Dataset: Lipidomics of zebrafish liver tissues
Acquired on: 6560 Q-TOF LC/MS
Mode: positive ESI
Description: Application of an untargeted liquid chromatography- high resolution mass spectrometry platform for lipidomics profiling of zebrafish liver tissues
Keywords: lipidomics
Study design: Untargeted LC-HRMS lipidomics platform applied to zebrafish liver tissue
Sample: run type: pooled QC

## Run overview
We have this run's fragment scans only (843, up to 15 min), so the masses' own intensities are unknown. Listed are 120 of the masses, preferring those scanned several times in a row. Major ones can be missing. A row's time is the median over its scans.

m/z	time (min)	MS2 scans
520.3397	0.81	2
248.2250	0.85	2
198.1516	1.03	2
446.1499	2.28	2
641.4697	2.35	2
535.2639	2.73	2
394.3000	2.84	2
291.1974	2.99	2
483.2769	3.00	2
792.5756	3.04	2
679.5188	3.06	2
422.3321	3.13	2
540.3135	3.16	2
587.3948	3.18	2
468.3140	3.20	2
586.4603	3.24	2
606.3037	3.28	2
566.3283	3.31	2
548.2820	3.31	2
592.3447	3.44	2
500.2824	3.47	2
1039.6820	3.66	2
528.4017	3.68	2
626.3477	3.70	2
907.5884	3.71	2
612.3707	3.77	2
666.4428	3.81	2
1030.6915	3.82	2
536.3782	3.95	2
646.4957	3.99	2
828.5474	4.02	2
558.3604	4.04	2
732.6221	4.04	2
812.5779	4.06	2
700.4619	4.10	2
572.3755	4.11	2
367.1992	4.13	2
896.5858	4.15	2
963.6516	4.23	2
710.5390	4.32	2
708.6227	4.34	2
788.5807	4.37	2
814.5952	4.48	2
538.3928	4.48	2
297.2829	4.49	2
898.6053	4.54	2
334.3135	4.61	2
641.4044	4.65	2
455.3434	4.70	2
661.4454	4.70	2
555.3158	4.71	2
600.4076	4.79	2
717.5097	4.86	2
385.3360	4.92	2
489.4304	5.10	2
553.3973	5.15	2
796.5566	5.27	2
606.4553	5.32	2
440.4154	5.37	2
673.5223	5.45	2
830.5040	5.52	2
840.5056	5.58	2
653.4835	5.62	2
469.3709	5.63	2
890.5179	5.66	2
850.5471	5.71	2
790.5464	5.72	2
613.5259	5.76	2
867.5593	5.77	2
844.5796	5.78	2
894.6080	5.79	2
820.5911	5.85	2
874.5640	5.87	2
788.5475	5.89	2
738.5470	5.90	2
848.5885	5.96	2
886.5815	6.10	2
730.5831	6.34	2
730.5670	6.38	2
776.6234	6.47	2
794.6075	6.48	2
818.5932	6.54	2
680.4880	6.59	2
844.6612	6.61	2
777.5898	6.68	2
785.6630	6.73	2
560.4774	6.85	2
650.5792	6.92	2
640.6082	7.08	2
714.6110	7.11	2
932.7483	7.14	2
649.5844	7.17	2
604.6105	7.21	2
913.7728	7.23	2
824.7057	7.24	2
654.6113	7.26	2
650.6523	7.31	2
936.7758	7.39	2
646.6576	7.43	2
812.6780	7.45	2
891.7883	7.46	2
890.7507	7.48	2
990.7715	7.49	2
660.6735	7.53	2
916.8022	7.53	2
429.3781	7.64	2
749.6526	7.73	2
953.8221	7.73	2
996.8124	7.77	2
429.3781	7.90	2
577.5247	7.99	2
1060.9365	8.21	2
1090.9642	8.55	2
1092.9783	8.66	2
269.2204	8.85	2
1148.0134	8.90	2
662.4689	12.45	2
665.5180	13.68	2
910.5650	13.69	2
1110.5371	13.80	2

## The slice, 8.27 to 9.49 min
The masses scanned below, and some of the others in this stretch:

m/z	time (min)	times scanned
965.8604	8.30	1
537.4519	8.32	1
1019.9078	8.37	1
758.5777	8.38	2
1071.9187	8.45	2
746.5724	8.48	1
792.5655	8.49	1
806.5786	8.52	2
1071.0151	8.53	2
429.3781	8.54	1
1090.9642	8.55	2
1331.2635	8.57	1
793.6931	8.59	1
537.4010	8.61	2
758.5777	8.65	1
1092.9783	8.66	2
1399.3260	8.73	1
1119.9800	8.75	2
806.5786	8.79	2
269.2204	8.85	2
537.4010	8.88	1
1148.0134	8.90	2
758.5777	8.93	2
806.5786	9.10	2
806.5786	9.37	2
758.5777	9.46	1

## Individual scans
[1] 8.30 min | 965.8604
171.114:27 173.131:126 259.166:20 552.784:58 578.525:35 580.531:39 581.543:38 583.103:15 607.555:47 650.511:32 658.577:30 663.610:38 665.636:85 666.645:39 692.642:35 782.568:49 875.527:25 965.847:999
Ion formula C61H114NaO6+; adduct and structure open. This ion alone may not settle the call.

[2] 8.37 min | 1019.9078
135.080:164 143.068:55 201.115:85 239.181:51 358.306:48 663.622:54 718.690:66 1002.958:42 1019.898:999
Best ion formula, uncertain: C65H120NaO6+.
Peak assignments: 135.080 C9H11O+ | 143.068 C5H12NaO3+ | 663.622 C41H84NaO4+ | 1019.898 precursor

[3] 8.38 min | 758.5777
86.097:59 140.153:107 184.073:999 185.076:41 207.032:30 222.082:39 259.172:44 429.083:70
[M+H]+ of PC 34:2, C42H80NO8P (rule-based lipid annotation).
Peak assignments: 86.097 C5H12N+ | 184.073 C5H15NO4P+

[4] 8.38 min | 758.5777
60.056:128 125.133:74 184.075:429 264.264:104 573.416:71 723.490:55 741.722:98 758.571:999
Lipid PC 34:2 (C42H80NO8P, [M+H]+); chains and positions are not fixed. Estimated probability 0.92.
Peak assignments: 125.133 C9H17+ | 184.075 C12H10NO+ | 758.571 precursor

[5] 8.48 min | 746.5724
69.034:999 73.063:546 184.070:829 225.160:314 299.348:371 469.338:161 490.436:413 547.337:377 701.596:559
Best ion formula, uncertain: C41H81NO8P+.

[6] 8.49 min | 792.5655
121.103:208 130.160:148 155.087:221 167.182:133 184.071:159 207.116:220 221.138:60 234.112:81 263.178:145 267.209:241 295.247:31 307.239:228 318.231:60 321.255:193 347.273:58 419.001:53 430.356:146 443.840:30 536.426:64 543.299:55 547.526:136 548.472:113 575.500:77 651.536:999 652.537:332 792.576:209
Best ion formula, uncertain: C45H79NO8P+. A better scan would help confirm this. Estimated probability 0.68.
Peak assignments: 207.116 C16H15+ | 234.112 C13H16NO3+ | 307.239 C16H36O3P+ | 347.273 C26H35+ | 536.426 C32H59NO3P+ | 547.526 C40H67+ | 575.500 C37H67O4+ | 651.536 C43H71O4+ (C2H8NO4P lost)

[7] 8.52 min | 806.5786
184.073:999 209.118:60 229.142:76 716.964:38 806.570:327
phosphatidylcholine; PC 38:6; C46H80NO8P; [M+H]+.
Peak assignments: 184.073 C5H15NO4P+ | 209.118 C12H17O3+ | 229.142 C12H21O4+ | 806.570 precursor

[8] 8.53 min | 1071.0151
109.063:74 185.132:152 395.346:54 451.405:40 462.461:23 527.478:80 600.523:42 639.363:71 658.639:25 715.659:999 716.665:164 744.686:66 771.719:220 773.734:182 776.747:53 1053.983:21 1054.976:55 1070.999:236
C69H132NO6+; most likely C69H128O6 as [M+NH4]+. No structure assigned. Estimated probability 1.00. Class: Glycerolipids.
Peak assignments: 185.132 C14H17+ | 600.523 C35H70NO6+ | 715.659 C47H87O4+ | 744.686 C48H90NO4+ | 771.719 C51H95O4+ | 773.734 C51H97O4+ | 776.747 C50H98NO4+ | 1054.976 C68H128NO6+ (CH4 lost) | 1070.999 precursor

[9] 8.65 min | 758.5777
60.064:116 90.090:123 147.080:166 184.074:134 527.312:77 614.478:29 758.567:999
PC 34:2, C42H80NO8P, [M+H]+; phosphatidylcholine by its class-specific fragments.
Peak assignments: 90.090 C4H12NO+ | 147.080 C10H11O+ | 614.478 C31H69NO8P+ (C11H12 lost) | 758.567 precursor

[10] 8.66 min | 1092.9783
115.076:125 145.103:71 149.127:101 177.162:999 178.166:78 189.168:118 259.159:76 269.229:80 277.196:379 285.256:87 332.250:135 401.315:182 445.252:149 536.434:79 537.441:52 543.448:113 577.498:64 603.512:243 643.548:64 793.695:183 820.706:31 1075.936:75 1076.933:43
Fragments with one fitting formula: 149.127 C6H17N2O2+, 115.076 C6H11O2+.

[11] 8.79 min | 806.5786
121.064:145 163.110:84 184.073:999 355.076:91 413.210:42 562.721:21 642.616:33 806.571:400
Level 3: PC 38:6 | C46H80NO8P | [M+H]+.
Peak assignments: 121.064 C8H9O+ | 184.073 C5H15NO4P+ | 806.571 precursor

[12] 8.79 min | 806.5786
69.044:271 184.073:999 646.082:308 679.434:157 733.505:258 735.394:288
Level 3: PC 38:6 | C46H80NO8P | [M+H]+.
Peak assignments: 184.073 C5H15NO4P+ | 679.434 C38H64O8P+ (C8H17N lost) | 733.505 C42H72NO7P+•

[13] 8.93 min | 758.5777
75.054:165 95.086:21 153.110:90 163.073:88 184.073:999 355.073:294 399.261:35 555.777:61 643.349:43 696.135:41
Fragments are those of a phosphatidylcholine. Mass fits PC 34:2, C42H80NO8P, as [M+H]+.
Peak assignments: 184.073 C5H15NO4P+

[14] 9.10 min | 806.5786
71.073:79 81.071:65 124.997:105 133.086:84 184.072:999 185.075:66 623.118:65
Fragments are those of a phosphatidylcholine. Mass fits PC 38:6, C46H80NO8P, as [M+H]+.
Peak assignments: 81.071 C6H9+

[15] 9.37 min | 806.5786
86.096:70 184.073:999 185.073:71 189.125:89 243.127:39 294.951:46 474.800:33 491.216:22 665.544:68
[M+H]+ of PC 38:6, C46H80NO8P (rule-based lipid annotation).
Peak assignments: 86.096 C5H12N+ | 184.073 C5H15NO4P+

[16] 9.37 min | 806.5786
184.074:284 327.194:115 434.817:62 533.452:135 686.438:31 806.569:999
Level 3: PC 38:6 | C46H80NO8P | [M+H]+.
Peak assignments: 533.452 C34H61O4+ | 806.569 precursor

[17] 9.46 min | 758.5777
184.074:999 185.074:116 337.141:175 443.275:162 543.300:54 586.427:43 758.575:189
Fragments are those of a phosphatidylcholine. Mass fits PC 34:2, C42H80NO8P, as [M+H]+.
Peak assignments: 184.074 C5H15NO4P+ | 443.275 C20H44O8P+ | 758.575 precursor

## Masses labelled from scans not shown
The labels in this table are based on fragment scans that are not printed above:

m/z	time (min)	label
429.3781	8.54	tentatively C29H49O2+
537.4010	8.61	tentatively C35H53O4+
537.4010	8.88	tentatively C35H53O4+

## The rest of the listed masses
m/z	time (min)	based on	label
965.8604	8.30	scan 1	probably C61H114NaO6+
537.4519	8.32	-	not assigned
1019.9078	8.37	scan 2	tentatively C65H120NaO6+
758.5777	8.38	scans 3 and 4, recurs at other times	PC 34:2, C42H80NO8P [M+H]+ (perhaps background, or a peak's tail)
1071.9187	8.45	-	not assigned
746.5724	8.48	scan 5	tentatively C41H81NO8P+
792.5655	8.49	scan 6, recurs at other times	tentatively C45H79NO8P+ (perhaps background, or a peak's tail)
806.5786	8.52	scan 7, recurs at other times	PC 38:6, C46H80NO8P [M+H]+ (perhaps background, or a peak's tail)
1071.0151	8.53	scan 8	probably C69H128O6 [M+NH4]+
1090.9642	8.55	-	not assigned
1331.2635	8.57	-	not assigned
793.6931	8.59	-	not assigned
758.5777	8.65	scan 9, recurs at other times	PC 34:2, C42H80NO8P [M+H]+ (perhaps background, or a peak's tail)
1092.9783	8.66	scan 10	not assigned
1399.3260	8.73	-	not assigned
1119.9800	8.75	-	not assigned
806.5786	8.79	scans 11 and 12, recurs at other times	PC 38:6, C46H80NO8P [M+H]+ (perhaps background, or a peak's tail)
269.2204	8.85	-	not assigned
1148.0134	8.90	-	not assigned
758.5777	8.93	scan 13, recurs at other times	PC 34:2, C42H80NO8P [M+H]+ (perhaps background, or a peak's tail)
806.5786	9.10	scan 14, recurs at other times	PC 38:6, C46H80NO8P [M+H]+ (perhaps background, or a peak's tail)
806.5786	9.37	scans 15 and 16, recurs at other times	PC 38:6, C46H80NO8P [M+H]+ (perhaps background, or a peak's tail)
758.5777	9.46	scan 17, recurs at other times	PC 34:2, C42H80NO8P [M+H]+ (perhaps background, or a peak's tail)